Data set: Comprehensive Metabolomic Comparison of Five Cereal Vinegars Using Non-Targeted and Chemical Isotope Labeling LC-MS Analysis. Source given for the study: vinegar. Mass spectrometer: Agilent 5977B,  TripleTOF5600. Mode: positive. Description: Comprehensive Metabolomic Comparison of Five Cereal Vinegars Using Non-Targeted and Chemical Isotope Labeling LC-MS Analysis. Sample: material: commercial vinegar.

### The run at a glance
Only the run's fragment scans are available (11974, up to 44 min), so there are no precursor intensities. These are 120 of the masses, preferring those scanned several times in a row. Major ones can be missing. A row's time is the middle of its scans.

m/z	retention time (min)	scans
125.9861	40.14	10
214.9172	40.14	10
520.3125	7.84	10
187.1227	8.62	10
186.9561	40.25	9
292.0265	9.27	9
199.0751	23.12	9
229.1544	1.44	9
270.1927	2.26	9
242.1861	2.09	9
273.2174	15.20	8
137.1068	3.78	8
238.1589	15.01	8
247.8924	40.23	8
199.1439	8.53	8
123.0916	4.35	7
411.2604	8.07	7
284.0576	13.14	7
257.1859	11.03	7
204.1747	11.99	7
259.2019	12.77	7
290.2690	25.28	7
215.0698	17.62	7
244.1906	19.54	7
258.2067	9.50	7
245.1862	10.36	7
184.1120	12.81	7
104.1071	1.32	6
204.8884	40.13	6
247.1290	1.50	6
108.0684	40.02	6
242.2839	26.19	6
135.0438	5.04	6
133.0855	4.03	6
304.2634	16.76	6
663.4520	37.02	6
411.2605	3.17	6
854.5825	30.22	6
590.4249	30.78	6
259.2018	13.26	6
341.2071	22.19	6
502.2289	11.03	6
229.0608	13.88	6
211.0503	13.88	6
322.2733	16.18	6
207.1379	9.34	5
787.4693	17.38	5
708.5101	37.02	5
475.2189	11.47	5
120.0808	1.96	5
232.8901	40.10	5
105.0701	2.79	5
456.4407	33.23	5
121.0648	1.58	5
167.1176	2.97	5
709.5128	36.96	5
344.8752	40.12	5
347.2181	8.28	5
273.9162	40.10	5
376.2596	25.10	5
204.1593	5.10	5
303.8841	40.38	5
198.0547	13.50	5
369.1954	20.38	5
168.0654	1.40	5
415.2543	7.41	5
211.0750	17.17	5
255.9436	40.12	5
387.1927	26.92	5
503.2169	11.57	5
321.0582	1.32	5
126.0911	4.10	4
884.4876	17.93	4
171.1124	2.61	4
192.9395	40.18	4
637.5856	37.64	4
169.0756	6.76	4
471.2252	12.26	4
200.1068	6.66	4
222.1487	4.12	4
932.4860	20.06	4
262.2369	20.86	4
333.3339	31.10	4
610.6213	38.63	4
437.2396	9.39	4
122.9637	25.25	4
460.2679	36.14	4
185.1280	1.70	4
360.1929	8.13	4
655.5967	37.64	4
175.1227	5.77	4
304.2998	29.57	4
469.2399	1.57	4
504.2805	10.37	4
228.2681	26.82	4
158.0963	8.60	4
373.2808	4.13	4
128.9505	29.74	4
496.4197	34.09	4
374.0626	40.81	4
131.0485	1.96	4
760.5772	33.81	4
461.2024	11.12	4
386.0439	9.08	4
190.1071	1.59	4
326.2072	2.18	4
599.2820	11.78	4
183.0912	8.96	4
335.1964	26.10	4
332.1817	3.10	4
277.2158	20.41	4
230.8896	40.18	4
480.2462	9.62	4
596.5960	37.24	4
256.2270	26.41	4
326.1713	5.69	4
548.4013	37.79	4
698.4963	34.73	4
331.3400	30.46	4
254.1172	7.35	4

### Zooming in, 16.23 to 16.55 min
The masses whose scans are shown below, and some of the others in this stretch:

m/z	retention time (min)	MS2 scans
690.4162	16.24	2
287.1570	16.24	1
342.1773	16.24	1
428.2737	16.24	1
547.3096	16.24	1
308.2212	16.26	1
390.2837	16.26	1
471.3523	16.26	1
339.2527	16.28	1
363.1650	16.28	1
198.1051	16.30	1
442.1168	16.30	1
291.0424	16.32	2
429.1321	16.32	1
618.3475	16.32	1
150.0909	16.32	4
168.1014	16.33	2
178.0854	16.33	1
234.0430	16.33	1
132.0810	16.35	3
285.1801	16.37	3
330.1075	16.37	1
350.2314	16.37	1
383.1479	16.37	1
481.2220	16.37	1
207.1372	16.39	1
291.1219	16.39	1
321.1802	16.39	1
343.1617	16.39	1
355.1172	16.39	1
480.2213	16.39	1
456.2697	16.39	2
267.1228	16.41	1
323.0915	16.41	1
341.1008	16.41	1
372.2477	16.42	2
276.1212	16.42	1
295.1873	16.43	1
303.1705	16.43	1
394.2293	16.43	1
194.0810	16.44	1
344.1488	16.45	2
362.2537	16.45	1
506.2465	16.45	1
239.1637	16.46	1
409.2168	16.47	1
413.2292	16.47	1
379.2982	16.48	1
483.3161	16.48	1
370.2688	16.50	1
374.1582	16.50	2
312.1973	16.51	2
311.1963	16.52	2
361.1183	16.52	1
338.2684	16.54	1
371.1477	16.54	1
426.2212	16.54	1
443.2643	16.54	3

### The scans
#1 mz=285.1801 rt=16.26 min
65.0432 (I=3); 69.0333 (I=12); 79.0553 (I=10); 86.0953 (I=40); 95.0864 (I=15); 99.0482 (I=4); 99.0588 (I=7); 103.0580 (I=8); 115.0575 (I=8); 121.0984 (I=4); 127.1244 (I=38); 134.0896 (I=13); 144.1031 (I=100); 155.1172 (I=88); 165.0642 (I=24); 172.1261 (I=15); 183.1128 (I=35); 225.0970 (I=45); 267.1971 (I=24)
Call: Fragments with one fitting formula: 144.1031 C7H14NO2+, 95.0864 C7H11+, 79.0553 C6H7+.

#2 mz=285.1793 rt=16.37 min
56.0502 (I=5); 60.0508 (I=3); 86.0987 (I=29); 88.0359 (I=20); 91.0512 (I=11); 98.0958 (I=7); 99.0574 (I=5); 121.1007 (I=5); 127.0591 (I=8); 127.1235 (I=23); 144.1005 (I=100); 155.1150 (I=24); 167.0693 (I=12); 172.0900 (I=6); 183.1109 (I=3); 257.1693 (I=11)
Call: Fragments with one fitting formula: 127.1235 C7H15N2+, 121.1007 C9H13+, 98.0958 C6H12N+, 56.0502 C3H6N+.

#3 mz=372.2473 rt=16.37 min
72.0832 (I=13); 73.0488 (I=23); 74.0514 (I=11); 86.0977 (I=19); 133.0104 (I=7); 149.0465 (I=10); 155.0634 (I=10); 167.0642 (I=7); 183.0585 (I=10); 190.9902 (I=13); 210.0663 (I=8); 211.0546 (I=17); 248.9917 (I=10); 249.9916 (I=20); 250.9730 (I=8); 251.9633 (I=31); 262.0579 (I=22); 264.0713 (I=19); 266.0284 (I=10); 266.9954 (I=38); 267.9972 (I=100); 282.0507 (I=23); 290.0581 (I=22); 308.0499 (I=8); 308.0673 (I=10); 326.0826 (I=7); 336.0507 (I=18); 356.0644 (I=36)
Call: Ion formula probably C18H34N3O5+. This ion alone may not settle the call. Some main peaks are unassigned, so the spectrum may be mixed.

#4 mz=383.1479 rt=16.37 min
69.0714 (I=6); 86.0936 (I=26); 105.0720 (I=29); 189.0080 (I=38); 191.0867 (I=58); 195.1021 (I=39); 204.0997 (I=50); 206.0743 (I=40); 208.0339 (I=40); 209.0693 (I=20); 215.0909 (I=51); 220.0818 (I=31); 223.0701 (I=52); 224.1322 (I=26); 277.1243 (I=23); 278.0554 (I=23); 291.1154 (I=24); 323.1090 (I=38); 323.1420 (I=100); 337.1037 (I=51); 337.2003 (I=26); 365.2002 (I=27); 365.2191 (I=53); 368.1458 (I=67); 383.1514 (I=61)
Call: Composition C22H23O6+; not identified further. This ion alone may not settle the call.

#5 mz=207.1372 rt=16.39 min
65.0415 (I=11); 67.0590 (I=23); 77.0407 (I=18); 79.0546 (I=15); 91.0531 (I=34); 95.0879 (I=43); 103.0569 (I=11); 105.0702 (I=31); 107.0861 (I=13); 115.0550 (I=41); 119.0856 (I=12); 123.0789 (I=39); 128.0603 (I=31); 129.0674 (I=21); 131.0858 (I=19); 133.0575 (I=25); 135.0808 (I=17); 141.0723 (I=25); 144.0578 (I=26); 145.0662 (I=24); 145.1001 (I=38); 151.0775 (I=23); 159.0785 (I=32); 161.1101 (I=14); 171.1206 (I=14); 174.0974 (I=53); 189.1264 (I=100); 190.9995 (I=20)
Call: Composition C13H19O2+; not identified further. Some main peaks are unassigned, so the spectrum may be mixed.

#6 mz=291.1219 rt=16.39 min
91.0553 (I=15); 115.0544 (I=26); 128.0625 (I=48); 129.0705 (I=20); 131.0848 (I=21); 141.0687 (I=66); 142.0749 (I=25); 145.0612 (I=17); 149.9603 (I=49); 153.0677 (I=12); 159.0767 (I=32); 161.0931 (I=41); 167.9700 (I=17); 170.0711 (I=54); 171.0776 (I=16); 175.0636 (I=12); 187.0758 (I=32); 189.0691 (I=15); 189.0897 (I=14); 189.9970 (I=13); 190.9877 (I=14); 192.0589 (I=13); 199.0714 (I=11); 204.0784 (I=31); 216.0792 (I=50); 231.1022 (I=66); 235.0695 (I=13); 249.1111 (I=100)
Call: Likely formula C16H18O5 ([M+H]+, ion C16H19O5+).

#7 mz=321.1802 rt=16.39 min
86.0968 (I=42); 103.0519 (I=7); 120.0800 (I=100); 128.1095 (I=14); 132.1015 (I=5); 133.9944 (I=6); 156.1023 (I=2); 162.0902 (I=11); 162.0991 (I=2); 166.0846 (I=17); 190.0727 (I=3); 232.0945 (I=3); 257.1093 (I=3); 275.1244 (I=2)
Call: Likely formula C17H24N2O4 ([M+H]+, ion C17H25N2O4+). (p = 0.98). Likely class: Carboxylic acids and derivatives.
Structure candidates for C17H24N2O4 [M+H]+, most likely first:
- CC(=O)NC(Cc1ccccc1)C(=O)NC(CC(C)C)C(=O)O 45%
- CC(=O)NC(CC(C)C)C(=O)NC(Cc1ccccc1)C(=O)O 9%
- not listed 46%
Fragment ions:
- 132.1015 C6H14NO2+
- 120.0800 C8H10N+
- 86.0968 C5H12N+

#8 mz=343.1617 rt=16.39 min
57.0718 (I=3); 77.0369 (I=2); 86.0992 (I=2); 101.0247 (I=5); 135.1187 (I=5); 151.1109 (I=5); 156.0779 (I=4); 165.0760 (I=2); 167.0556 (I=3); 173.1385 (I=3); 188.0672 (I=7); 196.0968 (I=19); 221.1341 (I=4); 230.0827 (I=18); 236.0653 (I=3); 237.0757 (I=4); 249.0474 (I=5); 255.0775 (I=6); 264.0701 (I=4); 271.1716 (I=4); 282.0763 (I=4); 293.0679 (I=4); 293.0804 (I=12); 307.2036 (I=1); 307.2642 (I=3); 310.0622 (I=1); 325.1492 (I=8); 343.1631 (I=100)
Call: Composition C17H24N2NaO4+; not identified further. This ion alone may not settle the call.

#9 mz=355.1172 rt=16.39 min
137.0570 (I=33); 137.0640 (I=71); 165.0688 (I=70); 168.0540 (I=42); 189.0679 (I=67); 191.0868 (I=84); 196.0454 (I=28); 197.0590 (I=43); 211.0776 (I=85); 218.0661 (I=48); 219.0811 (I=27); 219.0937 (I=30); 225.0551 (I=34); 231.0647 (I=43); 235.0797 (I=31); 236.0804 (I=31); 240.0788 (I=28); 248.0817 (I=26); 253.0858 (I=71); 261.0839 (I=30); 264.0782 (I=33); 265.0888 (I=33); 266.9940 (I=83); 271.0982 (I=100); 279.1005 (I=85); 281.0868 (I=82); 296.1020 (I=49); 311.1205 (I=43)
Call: Composition C20H19O6+; not identified further.

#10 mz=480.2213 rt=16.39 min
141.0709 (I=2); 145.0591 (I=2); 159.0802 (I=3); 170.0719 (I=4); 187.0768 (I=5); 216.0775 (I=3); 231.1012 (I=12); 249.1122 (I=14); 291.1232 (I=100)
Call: Likely formula C24H30O9 ([M+NH4]+, ion C24H34NO9+). (p = 0.78).
Structure candidates for C24H30O9 [M+NH4]+, most likely first:
- COc1cc(C2c3c(cc(OC)c(O)c3OC)CC(COC(C)=O)C2CO)cc(OC)c1O (in silico) 12%
- COc1cc(C2c3c(cc(OC)c(O)c3OC)CC(CO)C2COC(C)=O)cc(OC)c1O (in silico) 4%
- not listed 84%
Fragment ions:
- 291.1232 C16H19O5+
- 249.1122 C14H17O4+
- 231.1012 C14H15O3+
- 187.0768 C12H11O2+

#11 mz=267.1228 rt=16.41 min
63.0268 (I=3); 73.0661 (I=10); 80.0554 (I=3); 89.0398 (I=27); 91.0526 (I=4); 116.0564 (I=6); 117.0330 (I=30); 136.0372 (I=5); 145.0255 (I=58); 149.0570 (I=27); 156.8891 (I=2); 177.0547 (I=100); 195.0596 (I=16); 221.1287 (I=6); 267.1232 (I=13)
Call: Likely formula C14H18O5 ([M+H]+, ion C14H19O5+). (p = 0.96). Likely class: Cinnamic acids and derivatives.
Structure candidates for C14H18O5 [M+H]+, most likely first:
- COc1cc(C=CC(=O)OC(C)C(C)O)ccc1O 12%
- not listed 88%
Fragment ions:
- 267.1232 precursor
- 177.0547 C10H9O3+ loss of C4H10O2
- 117.0330 C8H5O+
- 89.0398 C7H5+

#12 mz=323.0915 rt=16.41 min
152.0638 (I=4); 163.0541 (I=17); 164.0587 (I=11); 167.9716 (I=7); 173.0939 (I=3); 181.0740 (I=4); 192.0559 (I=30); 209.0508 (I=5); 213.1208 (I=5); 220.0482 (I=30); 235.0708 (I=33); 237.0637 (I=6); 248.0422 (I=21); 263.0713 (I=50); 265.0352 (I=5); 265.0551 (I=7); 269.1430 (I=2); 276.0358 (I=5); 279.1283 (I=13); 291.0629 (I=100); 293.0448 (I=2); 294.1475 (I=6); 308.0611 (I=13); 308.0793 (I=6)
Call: Composition C19H15O5+; not identified further. This ion alone may not settle the call.

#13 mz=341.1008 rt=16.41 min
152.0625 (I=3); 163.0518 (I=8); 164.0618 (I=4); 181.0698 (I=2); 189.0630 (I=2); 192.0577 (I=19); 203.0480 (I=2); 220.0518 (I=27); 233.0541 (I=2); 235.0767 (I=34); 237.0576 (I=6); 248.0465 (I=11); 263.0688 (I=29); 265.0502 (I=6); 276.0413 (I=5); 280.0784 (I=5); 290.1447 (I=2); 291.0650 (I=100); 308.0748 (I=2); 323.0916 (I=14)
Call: Likely formula C19H16O6 ([M+H]+, ion C19H17O6+). (p = 0.95).
Fragment ions:
- 323.0916 C19H15O5+ loss of H2O
- 291.0650 C18H11O4+
- 265.0502 C16H9O4+ loss of C3H8O2
- 263.0688 C17H11O3+ loss of C2H6O3
- 235.0767 C16H11O2+
- 220.0518 C15H8O2+•
- 192.0577 C14H8O+•

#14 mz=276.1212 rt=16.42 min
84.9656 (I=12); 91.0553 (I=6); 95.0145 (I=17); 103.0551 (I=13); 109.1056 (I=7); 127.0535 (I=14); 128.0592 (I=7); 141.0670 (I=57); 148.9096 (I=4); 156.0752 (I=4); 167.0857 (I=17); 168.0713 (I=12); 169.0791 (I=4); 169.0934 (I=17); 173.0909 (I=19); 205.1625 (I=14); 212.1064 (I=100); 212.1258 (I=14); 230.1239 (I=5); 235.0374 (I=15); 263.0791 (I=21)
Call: Losses from the precursor: CH2O2 + H2O to 212.1064. Fragments with one fitting formula: 103.0551 C8H7+, 91.0553 C7H7+.

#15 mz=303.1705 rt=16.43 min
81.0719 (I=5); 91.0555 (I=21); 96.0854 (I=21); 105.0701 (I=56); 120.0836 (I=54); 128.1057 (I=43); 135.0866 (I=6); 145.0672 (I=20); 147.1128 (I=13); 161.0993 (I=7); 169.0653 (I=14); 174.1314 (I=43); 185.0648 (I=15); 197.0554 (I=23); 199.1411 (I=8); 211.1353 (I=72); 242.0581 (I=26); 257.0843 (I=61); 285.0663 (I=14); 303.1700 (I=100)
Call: Composition C17H23N2O3+; not identified further. This ion alone may not settle the call.

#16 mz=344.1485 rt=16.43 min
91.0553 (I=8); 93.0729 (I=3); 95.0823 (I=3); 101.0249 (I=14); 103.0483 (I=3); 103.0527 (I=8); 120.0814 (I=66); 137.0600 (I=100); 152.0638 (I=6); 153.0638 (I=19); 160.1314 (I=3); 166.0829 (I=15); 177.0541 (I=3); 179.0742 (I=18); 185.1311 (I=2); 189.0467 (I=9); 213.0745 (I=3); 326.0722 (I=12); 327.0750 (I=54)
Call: Ion formula probably C19H22NO5+. This scan alone may not settle the call. (p = 0.85).
Structure candidates for C19H21NO5 [M+H]+, most likely first:
- COc1cc(CNC(=O)CCc2ccc(OC(C)=O)cc2)ccc1O 12%
- not listed 88%
Fragment ions:
- 179.0742 C13H9N+•
- 137.0600 C8H9O2+
- 120.0814 C8H10N+
- 91.0553 C7H7+

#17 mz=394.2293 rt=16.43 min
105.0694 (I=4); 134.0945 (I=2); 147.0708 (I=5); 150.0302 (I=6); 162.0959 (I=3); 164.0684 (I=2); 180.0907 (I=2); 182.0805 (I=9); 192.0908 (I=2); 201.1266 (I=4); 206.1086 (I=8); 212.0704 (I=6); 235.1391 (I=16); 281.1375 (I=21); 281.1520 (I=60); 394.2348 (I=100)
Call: Likely formula C18H33N3O5 ([M+Na]+, ion C18H33N3NaO5+). (p = 0.90).
Fragment ions:
- 394.2348 precursor
- 212.0704 C13H10NO2+
- 206.1086 C16H14+•
- 182.0805 C9H12NO3+
- 150.0302 C6H4N3O2+
- 105.0694 C8H9+

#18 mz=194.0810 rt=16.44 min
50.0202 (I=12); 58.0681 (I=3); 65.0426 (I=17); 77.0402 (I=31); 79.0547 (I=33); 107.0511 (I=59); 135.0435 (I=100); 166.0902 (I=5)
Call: Ion formula probably C10H12NO3+. The call may need more than this one scan. (p = 0.81).
Fragment ions:
- 135.0435 C8H7O2+ loss of C2H5NO
- 79.0547 C6H7+

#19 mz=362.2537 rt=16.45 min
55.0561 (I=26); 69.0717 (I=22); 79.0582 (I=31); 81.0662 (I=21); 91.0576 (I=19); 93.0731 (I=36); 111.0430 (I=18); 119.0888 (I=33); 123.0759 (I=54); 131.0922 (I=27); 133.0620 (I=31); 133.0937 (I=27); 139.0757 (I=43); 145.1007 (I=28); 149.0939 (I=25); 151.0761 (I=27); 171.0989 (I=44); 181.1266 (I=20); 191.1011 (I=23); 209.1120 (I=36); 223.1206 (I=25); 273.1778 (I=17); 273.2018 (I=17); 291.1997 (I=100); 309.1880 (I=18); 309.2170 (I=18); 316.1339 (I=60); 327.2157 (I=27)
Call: Ion formula probably C18H36NO6+. The call may need more than this one scan. Some main peaks are unassigned, so the spectrum may be mixed.

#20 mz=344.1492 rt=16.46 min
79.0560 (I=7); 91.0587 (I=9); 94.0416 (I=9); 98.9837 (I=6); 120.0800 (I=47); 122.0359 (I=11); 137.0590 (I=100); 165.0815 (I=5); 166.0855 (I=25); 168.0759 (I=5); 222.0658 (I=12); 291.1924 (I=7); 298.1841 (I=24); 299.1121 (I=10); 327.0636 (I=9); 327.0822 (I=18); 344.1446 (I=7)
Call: Likely formula C19H21NO5 ([M+H]+, ion C19H22NO5+). (p = 0.71).
Structure candidates for C19H21NO5 [M+H]+, most likely first:
- COc1cc(CNC(=O)CCc2ccc(OC(C)=O)cc2)ccc1O 14%
- not listed 86%
Fragment ions:
- 166.0855 C9H12NO2+
- 137.0590 C8H9O2+
- 122.0359 C7H6O2+•
- 120.0800 C8H10N+

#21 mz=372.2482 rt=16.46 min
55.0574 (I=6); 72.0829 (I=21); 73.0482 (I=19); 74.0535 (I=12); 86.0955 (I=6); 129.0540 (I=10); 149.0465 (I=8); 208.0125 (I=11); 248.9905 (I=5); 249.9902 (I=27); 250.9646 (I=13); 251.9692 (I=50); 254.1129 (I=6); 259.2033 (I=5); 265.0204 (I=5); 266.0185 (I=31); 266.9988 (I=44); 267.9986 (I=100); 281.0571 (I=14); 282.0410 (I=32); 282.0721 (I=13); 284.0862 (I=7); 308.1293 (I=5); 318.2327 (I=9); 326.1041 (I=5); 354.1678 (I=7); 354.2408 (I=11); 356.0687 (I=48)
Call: Composition C18H34N3O5+; not identified further. This ion alone may not settle the call. Some main peaks are unassigned, so the spectrum may be mixed.

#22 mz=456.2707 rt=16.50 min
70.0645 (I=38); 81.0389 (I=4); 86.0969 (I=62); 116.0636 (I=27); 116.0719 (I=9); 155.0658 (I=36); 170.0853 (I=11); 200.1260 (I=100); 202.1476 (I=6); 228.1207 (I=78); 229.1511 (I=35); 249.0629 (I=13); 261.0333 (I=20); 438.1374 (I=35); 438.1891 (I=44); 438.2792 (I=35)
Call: Fragments with one fitting formula: 116.0719 C5H10NO2+, 86.0969 C5H12N+, 70.0645 C4H8N+. Commonly read as 86.0969 (leucine or isoleucine immonium), 70.0645 (proline immonium), though other structures fit.

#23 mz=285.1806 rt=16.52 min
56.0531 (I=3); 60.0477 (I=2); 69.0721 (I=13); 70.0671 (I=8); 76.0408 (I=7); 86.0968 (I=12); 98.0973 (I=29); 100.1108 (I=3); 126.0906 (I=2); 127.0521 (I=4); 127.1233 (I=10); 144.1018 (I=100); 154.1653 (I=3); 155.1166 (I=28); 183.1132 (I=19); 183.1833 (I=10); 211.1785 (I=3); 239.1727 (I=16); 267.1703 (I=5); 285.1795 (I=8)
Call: Ranked ion formulas (unconfirmed): C14H25N2O4+ 0.89. The first would be C14H24N2O4 as [M+H]+. Assuming C14H25N2O4+: assigned ions: 267.1703 C14H23N2O3+, 183.1132 C9H15N2O2+, 144.1018 C7H14NO2+, 127.1233 C7H15N2+, 98.0973 C6H12N+, 86.0968 C5H12N+.

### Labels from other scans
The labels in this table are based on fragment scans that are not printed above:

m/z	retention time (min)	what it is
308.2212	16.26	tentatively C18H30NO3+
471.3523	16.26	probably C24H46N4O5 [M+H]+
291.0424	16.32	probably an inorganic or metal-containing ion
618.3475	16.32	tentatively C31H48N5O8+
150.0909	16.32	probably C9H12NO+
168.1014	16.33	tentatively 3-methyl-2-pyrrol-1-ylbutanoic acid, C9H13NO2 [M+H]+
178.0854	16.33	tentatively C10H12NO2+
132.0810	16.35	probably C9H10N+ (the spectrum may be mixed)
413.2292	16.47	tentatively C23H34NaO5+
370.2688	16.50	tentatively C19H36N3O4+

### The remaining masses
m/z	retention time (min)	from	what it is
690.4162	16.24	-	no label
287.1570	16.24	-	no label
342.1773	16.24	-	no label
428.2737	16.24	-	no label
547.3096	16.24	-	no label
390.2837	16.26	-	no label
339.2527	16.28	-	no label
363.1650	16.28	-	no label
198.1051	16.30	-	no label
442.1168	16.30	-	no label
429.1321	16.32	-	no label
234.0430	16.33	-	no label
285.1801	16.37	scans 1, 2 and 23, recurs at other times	no label (perhaps background, or a peak's tail)
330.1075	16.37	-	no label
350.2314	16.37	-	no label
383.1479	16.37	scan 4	probably C22H23O6+
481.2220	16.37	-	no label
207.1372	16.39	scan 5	probably C13H19O2+ (the spectrum may be mixed)
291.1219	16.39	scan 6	probably C16H18O5 [M+H]+
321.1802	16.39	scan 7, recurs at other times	probably C17H24N2O4 [M+H]+ (perhaps background, or a peak's tail)
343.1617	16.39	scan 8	probably C17H24N2NaO4+
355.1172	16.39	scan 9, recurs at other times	probably C20H19O6+ (perhaps background, or a peak's tail)
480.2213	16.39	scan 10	probably C24H30O9 [M+NH4]+
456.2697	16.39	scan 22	no label
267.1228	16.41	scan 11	probably C14H18O5 [M+H]+
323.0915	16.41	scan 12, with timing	probably [M+H-H2O]+ of the molecule that gives 341.1008 (C19H16O6)
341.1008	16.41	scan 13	probably C19H16O6 [M+H]+
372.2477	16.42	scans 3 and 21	tentatively C18H34N3O5+ (the spectrum may be mixed)
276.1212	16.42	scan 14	no label
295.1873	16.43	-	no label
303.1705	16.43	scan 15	probably C17H23N2O3+
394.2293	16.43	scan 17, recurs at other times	probably C18H33N3O5 [M+Na]+ (perhaps background, or a peak's tail)
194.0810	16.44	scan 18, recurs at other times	tentatively C10H12NO3+ (perhaps background, or a peak's tail)
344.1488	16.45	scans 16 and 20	probably C19H21NO5 [M+H]+
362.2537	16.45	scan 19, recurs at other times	tentatively C18H36NO6+ (the spectrum may be mixed) (perhaps background, or a peak's tail)
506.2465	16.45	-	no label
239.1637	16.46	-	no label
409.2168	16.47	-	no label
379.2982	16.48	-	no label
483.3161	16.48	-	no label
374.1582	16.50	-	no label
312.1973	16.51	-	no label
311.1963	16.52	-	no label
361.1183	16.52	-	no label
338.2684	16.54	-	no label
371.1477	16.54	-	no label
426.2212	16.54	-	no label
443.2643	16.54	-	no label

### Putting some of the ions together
- At 16.41 min, 2 masses probably come from one molecule, C19H16O6: 341.1008 [M+H]+ and 323.0915 [M+H-H2O]+.